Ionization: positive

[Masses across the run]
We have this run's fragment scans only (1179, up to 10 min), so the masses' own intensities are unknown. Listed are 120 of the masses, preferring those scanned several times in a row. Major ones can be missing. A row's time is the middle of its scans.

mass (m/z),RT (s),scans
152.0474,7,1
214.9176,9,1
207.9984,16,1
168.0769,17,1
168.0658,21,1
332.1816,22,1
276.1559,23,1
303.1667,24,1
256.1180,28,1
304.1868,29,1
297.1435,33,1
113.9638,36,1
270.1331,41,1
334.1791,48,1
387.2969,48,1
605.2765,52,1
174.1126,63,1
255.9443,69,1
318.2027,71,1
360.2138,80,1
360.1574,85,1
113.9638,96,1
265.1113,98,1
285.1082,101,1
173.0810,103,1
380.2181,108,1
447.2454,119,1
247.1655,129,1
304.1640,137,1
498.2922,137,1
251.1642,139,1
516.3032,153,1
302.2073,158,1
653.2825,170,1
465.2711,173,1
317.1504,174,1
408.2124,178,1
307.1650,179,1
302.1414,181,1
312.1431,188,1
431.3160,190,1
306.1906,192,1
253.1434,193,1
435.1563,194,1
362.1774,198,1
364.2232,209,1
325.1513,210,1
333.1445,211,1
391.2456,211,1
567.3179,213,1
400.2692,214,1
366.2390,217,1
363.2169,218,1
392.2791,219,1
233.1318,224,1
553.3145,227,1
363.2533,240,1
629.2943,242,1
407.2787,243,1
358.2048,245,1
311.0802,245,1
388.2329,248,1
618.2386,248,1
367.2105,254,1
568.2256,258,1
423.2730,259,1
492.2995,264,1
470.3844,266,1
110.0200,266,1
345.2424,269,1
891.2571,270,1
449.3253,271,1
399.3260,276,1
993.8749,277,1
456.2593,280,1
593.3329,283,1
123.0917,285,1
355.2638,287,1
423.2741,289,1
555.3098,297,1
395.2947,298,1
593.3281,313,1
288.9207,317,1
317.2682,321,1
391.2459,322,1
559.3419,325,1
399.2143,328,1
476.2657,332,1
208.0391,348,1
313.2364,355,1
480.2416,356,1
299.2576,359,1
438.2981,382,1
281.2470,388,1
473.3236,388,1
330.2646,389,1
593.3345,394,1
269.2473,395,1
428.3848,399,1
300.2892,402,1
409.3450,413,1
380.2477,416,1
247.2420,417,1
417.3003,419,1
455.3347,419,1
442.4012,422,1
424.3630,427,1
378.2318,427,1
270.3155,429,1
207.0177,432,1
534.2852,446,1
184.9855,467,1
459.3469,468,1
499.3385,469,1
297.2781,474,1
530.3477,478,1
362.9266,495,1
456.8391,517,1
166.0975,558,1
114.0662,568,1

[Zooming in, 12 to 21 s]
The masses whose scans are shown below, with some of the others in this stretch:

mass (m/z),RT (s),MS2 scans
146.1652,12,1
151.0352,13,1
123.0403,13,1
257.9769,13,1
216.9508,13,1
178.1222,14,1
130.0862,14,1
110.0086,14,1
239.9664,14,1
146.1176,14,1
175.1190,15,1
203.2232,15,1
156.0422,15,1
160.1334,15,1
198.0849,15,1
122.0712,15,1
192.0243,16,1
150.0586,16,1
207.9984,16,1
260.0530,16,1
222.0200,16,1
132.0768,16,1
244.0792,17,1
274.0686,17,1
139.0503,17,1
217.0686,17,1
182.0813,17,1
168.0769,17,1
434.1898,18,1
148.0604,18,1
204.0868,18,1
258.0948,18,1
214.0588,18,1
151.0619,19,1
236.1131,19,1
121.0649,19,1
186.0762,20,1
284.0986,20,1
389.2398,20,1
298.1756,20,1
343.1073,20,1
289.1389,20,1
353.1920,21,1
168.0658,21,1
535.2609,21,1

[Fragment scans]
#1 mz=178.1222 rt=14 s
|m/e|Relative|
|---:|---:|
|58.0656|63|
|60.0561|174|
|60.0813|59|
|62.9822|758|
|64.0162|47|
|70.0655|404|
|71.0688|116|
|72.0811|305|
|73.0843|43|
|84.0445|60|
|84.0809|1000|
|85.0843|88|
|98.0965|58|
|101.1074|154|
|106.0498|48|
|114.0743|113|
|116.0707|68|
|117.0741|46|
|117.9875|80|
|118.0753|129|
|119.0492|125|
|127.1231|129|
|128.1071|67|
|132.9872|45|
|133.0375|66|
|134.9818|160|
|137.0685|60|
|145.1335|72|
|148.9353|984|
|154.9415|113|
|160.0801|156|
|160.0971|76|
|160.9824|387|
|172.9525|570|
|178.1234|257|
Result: Ion formula C11H16NO+; adduct and structure open. This scan alone may not settle the call.

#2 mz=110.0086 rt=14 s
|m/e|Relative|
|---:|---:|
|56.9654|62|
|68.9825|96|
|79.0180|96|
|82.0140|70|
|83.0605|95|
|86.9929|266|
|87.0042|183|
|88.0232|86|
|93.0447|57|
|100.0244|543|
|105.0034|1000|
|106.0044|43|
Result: Likely magnesium adduct ion: MgC3H4NO2+.

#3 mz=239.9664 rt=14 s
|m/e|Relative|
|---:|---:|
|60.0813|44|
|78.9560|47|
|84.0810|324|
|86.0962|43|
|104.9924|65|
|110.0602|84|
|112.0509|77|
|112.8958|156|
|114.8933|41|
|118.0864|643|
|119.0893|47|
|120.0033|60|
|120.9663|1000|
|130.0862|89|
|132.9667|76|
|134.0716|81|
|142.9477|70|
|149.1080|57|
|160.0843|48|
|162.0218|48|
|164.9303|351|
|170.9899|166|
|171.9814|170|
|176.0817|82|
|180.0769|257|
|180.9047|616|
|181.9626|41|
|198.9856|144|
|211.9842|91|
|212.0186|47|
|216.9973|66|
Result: Reads as inorganic or metal-containing ion. This scan alone may not settle the call.

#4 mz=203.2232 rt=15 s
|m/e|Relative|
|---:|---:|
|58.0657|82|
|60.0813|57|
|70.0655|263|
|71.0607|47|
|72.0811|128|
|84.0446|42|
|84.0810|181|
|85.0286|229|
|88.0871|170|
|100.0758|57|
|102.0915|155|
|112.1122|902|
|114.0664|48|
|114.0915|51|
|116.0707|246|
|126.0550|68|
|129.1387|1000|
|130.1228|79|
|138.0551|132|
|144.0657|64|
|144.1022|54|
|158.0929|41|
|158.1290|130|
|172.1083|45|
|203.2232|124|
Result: C10H26N4, seen as [M+H]+; assigned to Spermine, NCCCNCCCCNCCCN.

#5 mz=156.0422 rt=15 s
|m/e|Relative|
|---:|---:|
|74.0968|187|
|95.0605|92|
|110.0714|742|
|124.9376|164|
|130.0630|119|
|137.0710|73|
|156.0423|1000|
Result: Reads as inorganic or metal-containing ion. This scan alone may not settle the call.

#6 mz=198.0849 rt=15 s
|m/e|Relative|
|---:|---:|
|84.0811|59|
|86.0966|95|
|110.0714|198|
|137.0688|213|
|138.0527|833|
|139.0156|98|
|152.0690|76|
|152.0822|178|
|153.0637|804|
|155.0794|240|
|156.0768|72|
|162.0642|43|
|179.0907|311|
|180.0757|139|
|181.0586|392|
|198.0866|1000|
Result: Tentative: Citrulline (C6H13N3O3, [M+Na]+), NC(=O)NCCCC(N)C(=O)O, or a close isomer. Class: Carboxylic acids and derivatives.
Annotated peaks:
- 137.0688: C5H10N2NaO+ loss of CH3NO2
- 138.0527: C5H9NNaO2+ loss of CH4N2O
- 153.0637: C5H10N2NaO2+ loss of CH3NO
- 155.0794: C5H12N2NaO2+ loss of HNCO
- 181.0586: C6H10N2NaO3+ loss of NH3
- 198.0866: precursor

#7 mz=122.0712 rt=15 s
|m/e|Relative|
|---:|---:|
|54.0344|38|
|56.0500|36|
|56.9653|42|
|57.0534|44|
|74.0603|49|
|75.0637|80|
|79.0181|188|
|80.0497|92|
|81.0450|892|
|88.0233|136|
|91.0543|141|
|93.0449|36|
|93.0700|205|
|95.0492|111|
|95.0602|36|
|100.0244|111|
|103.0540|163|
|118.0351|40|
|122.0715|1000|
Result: Tentative composition C6H8N3+. May be an in-source fragment.

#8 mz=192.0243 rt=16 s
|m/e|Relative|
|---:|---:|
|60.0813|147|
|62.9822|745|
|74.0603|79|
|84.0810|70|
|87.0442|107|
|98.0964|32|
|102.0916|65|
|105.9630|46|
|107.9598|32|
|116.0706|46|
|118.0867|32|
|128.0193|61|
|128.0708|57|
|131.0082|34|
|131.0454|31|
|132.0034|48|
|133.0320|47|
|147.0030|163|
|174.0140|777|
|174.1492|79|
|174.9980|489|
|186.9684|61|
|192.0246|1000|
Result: Precursor loses NH3 to 174.9980, H2O to 174.0140, CH3NO to 147.0030, C5H7NO3 to 62.9822. No formula scored well. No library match.

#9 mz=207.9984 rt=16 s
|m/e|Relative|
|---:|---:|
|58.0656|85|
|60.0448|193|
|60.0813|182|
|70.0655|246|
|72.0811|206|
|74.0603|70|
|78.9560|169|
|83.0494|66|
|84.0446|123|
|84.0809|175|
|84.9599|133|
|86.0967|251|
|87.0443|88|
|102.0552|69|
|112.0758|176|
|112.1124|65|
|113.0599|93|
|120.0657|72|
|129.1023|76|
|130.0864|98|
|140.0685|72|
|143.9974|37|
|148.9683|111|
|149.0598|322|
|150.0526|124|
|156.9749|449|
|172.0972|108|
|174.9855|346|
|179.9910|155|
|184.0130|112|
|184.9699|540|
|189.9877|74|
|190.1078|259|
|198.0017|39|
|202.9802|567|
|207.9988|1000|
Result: Tentative composition C5H8KNNaO4+. Another ion of the same compound would help confirm this.

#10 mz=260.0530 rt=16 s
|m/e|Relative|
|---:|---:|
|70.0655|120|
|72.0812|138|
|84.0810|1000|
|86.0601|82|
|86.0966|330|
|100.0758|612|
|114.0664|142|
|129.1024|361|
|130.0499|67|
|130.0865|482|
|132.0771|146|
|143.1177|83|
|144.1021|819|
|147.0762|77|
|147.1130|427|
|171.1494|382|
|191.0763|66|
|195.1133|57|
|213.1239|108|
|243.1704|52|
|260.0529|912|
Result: Tentative composition C6H15NO8P+. The call may need more than this one scan.
Chance of each structure for C6H14NO8P [M+H]+:
- glycero-3-phosphoserine, NC(COP(=O)(O)OCC(O)CO)C(=O)O: 0.39
- other: 0.61
Annotated peaks:
- 70.0655: C4H8N+ loss of C2H7O8P
- 72.0812: C4H10N+ loss of C2H5O8P
- 84.0810: C5H10N+ loss of CH5O8P
- 86.0601: C4H8NO+ loss of C2H7O7P
- 86.0966: C5H12N+ loss of CH3O8P
- 100.0758: C5H10NO+ loss of CH5O7P
- 130.0499: C5H8NO3+
- 130.0865: C6H12NO2+ loss of H3O6P
- 260.0529: precursor

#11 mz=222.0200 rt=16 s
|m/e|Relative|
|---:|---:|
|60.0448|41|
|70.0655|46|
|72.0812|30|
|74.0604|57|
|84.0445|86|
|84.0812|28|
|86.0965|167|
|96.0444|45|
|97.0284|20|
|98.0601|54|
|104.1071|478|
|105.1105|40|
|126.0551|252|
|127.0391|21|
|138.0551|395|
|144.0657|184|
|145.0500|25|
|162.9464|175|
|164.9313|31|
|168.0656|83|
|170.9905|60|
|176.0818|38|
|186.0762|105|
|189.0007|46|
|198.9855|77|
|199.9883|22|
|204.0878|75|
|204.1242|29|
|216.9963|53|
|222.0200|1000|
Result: Tentative composition C5H13KNO4S+. The call may need more than this one scan.

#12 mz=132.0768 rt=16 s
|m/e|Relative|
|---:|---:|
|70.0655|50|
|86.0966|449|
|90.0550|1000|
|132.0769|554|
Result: [M+H]+ of C4H9N3O2, probably Creatine, CN(CC(=O)O)C(=N)N. Class: Carboxylic acids and derivatives.
Chance of each structure for C4H9N3O2 [M+H]+:
- Creatine, CN(CC(=O)O)C(=N)N: 0.89
- other: 0.11
Annotated peaks:
- 90.0550: C3H8NO2+ loss of CH2N2
- 132.0769: precursor

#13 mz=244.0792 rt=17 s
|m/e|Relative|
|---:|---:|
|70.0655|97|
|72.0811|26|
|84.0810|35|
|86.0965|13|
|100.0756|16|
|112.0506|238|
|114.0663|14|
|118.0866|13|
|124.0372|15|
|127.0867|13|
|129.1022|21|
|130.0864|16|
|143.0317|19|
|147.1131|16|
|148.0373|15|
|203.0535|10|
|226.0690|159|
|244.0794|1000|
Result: Likely formula C8H15NO6 ([M+Na]+, ion C8H15NNaO6+). Class: Organooxygen compounds.
Chance of each structure for C8H15NO6 [M+Na]+:
- N-acetylglucosamine, CC(=O)NC1C(O)OC(CO)C(O)C1O: 0.48
- N-Acetyl-D-Mannosamine, CC(=O)NC(C=O)C(O)C(O)C(O)CO: 0.07
- CN(C=O)C1C(O)OC(CO)C(O)C1O: 0.07
- other: 0.38
Annotated peaks:
- 70.0655: C4H8N+ loss of C4H7NaO6
- 72.0811: C4H10N+ loss of C4H5NaO6
- 84.0810: C5H10N+ loss of C3H5NaO6
- 86.0965: C5H12N+ loss of C3H3NaO6
- 100.0756: C5H10NO+ loss of C3H5NaO5
- 118.0866: C5H12NO2+ loss of C3H3NaO4
- 124.0372: C4H7NNaO2+ loss of C4H8O4
- 130.0864: C6H12NO2+ loss of C2H3NaO4
- 143.0317: C4H8NaO4+ loss of C4H7NO2
- 203.0535: C6H12NaO6+ loss of C2H3N
- 226.0690: C8H13NNaO5+ loss of H2O
- 244.0794: precursor

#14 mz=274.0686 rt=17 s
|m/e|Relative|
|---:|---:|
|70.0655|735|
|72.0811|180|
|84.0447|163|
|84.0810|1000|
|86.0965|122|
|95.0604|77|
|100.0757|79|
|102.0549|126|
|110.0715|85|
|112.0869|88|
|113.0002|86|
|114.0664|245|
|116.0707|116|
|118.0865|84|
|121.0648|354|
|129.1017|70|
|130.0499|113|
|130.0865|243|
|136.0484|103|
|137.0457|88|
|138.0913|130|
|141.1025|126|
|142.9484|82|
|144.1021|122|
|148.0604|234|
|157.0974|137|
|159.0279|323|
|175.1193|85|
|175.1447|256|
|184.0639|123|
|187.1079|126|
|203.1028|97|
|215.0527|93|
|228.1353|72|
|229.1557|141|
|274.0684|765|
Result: By mass alone: 157.0974 C7H13N2O2+, 141.1025 C7H13N2O+, 130.0865 C6H12NO2+, 130.0499 C5H8NO3+, 118.0865 C5H12NO2+, 116.0707 C5H10NO2+, 112.0869 C5H10N3+, 102.0549 C4H8NO2+, 95.0604 C5H7N2+, 86.0965 C5H12N+, 84.0810 C5H10N+, 84.0447 C4H6NO+, 72.0811 C4H10N+, 70.0655 C4H8N+. Commonly read as 84.0810 (lysine or pipecolate immonium), 84.0447 (glutamate or glutamine fragment), 70.0655 (proline immonium), though other structures fit. No formula scored well. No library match.

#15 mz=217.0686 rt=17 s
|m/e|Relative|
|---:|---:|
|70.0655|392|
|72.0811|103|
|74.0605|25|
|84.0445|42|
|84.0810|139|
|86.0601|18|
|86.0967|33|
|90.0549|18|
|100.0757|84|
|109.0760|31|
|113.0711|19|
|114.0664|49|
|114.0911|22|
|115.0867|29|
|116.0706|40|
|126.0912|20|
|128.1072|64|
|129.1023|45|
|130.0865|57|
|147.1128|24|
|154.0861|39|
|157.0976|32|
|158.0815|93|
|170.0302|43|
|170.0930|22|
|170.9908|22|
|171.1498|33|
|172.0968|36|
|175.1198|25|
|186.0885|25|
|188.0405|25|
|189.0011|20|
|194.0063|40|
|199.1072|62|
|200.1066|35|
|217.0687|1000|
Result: By mass alone: 109.0760 C6H9N2+, 84.0445 C4H6NO+, 74.0605 C3H8NO+, 70.0655 C4H8N+. Commonly read as 70.0655 (proline immonium), though other structures fit. No formula scored well. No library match.

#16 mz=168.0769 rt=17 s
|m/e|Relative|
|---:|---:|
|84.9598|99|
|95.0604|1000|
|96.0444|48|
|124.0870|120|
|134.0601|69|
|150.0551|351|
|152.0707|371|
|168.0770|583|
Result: [M+H]+ of C7H9N3O2, probably Spinacine, O=C(O)C1Cc2[nH]cnc2CN1. Class: Carboxylic acids and derivatives.
Chance of each structure for C7H9N3O2 [M+H]+:
- Spinacine, O=C(O)C1Cc2[nH]cnc2CN1: 0.81
- other: 0.19
Annotated peaks:
- 95.0604: C5H7N2+ loss of C2H3NO2
- 96.0444: C5H6NO+ loss of C2H4N2O
- 124.0870: C6H10N3+ loss of CO2
- 168.0770: precursor

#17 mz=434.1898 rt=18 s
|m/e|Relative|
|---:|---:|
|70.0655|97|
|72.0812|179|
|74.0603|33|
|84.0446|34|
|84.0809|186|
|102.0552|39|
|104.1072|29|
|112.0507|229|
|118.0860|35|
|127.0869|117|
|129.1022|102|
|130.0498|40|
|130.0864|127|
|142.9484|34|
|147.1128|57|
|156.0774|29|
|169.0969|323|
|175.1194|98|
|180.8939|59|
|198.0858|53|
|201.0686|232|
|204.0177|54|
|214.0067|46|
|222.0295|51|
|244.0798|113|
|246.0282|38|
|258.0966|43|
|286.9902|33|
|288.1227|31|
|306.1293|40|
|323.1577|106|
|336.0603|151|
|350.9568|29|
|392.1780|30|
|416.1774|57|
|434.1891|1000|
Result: Likely formula C17H31N5O4S2 ([M+H]+, ion C17H32N5O4S2+). This scan alone may not settle the call.
Annotated peaks:
- 70.0655: C4H8N+
- 72.0812: C4H10N+
- 74.0603: C3H8NO+
- 84.0446: C4H6NO+
- 84.0809: C5H10N+
- 102.0552: C4H8NO2+
- 104.1072: C5H14NO+
- 112.0507: C4H6N3O+
- 118.0860: C5H12NO2+
- 127.0869: C6H11N2O+
- 129.1022: C6H13N2O+
- 130.0498: C5H8NO3+
- 130.0864: C6H12NO2+
- 147.1128: C6H15N2O2+
- 156.0774: C6H10N3O2+
- 169.0969: C8H13N2O2+
- 175.1194: C6H15N4O2+
- 201.0686: C8H13N2O2S+
- 246.0282: C6H8N5O4S+ loss of C11H24S
- 258.0966: C10H18N4S2+•
- 306.1293: C12H24N3O2S2+ loss of C5H8N2O2
- 323.1577: C12H27N4O2S2+ loss of C5H5NO2
- 392.1780: C15H30N5O3S2+ loss of C2H2O
- 416.1774: C17H30N5O3S2+ loss of H2O
- 434.1891: precursor

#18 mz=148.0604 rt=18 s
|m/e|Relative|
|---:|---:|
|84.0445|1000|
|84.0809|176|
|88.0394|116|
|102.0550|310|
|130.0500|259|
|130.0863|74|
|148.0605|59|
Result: Neutral formula C5H9NO4 ([M+H]+); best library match glutamic acid, SMILES NC(CCC(=O)O)C(=O)O. Belongs to Organic acids and derivatives / Carboxylic acids and derivatives.
Annotated peaks:
- 84.0445: C4H6NO+ loss of CH2O2 + H2O
- 102.0550: C4H8NO2+ loss of CH2O2
- 130.0500: C5H8NO3+ loss of H2O
- 148.0605: precursor

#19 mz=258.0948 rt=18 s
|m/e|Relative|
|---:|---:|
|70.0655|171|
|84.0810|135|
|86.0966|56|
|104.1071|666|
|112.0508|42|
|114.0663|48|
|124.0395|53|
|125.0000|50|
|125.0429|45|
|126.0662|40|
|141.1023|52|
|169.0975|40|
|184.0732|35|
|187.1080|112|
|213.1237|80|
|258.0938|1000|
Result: Tentative composition C9H17NNaO6+. Another ion of the same compound would help confirm this.
Annotated peaks:
- 70.0655: C4H8N+ loss of C5H9NaO6
- 84.0810: C5H10N+ loss of C4H7NaO6
- 86.0966: C5H12N+ loss of C4H5NaO6
- 104.1071: C5H14NO+ loss of C4H3NaO5
- 124.0395: C6H6NO2+
- 258.0938: precursor

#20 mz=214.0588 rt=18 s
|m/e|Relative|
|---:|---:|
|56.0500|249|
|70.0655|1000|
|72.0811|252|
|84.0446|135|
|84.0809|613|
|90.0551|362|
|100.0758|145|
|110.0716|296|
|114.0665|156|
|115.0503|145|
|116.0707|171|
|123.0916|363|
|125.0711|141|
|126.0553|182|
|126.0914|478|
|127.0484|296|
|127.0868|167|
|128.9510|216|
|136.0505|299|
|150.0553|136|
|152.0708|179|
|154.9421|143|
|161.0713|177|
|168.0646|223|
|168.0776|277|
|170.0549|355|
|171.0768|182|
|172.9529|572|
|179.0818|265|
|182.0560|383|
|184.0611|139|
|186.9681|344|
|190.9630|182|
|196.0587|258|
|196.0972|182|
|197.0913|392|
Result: Appears at about the same time as scan 6, and together they fit one molecule, C6H13N3O3, as [M+Na]+ there and [M+K]+ here. So this ion is probably C6H13KN3O3+.

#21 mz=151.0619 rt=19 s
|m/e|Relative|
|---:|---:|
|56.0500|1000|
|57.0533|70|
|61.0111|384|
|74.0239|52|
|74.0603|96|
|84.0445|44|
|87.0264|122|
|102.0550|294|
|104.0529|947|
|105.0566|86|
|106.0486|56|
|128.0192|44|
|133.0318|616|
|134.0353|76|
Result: [M+H]+ of C5H11NO2S, probably Methionine, CSCCC(N)C(=O)O. Class: Carboxylic acids and derivatives. What was isolated is the M+1 isotope of that ion.

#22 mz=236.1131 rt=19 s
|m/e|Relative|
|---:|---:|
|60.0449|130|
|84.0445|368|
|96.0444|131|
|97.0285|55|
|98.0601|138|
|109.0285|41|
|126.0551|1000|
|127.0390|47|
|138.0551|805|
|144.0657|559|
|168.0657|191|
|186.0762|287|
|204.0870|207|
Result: [M+H]+ of C9H17NO6; probably Methyl 2-acetamido-2-deoxy-glucopyranoside, COC1OC(CO)C(O)C(O)C1NC(C)=O or a near isomer. Class: Organooxygen compounds.
Annotated peaks:
- 60.0449: C2H6NO+ loss of C7H12O5
- 84.0445: C4H6NO+ loss of C5H12O5
- 96.0444: C5H6NO+
- 97.0285: C5H5O2+
- 98.0601: C5H8NO+ loss of C4H10O5
- 109.0285: C6H5O2+
- 126.0551: C6H8NO2+
- 127.0390: C6H7O3+
- 138.0551: C7H8NO2+
- 144.0657: C6H10NO3+ loss of C3H8O3
- 168.0657: C8H10NO3+
- 186.0762: C8H12NO4+
- 204.0870: C8H14NO5+ loss of CH4O

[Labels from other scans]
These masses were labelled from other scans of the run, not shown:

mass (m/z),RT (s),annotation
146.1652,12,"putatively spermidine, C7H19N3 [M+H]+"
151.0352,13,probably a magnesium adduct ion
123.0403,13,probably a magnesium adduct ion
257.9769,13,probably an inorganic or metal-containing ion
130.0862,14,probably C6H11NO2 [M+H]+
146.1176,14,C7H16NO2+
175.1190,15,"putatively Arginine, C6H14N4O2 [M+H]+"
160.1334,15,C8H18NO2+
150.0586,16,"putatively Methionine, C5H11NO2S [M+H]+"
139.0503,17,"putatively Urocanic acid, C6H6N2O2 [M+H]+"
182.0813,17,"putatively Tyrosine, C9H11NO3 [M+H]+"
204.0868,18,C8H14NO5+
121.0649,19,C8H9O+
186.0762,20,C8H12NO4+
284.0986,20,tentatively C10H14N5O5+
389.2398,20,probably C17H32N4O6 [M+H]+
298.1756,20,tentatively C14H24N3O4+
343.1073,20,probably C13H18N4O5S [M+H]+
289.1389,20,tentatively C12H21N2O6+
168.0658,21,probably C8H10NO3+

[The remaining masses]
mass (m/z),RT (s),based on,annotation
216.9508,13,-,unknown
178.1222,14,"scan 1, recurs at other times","probably C11H16NO+ (perhaps background, or a peak's tail)"
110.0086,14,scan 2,probably a magnesium adduct ion
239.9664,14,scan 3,probably an inorganic or metal-containing ion
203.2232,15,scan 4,"likely Spermine, C10H26N4 [M+H]+"
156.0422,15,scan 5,probably an inorganic or metal-containing ion
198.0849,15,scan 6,"tentatively Citrulline or an isomer, C6H13N3O3 [M+Na]+"
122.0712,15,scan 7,tentatively C6H8N3+
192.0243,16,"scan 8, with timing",probably [M+2Na-H]+ of the molecule that gives 148.0604 (putatively glutamic acid)
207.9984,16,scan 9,tentatively C5H8KNNaO4+
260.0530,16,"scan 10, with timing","tentatively C6H15NO8P+, though it may just be [M+K]+ of the molecule that gives 244.0792 (C8H15NO6)"
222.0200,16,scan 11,tentatively C5H13KNO4S+
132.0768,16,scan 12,"likely Creatine, C4H9N3O2 [M+H]+"
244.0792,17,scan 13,probably C8H15NO6 [M+Na]+
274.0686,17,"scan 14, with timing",probably [M+K]+ of the molecule that gives 236.1131 (likely Methyl 2-acetamido-2-deoxy-glucopyranoside or an isomer)
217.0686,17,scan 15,unknown
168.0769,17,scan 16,"likely Spinacine, C7H9N3O2 [M+H]+"
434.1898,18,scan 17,probably C17H31N5O4S2 [M+H]+
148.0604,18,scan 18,"putatively glutamic acid, C5H9NO4 [M+H]+"
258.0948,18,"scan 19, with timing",probably [M+Na]+ of the molecule that gives 236.1131 (likely Methyl 2-acetamido-2-deoxy-glucopyranoside or an isomer)
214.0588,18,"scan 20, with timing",probably [M+K]+ of the molecule that gives 198.0849 (tentatively Citrulline or an isomer)
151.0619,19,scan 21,perhaps an isotope peak of C5H12NO2S+
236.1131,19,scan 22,"likely Methyl 2-acetamido-2-deoxy-glucopyranoside or an isomer, C9H17NO6 [M+H]+"
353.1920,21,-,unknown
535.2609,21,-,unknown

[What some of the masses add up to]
- At 15 s, 2 masses probably come from one molecule, tentatively Citrulline or an isomer (C6H13N3O3): 198.0849 [M+Na]+ and 214.0588 [M+K]+.
- At 18 s, 2 masses probably come from one molecule, putatively glutamic acid (C5H9NO4): 148.0604 [M+H]+ and 192.0243 [M+2Na-H]+.
- At 19 s, 3 masses probably come from one molecule, likely Methyl 2-acetamido-2-deoxy-glucopyranoside or an isomer (C9H17NO6): 236.1131 [M+H]+, 258.0948 [M+Na]+ and 274.0686 [M+K]+.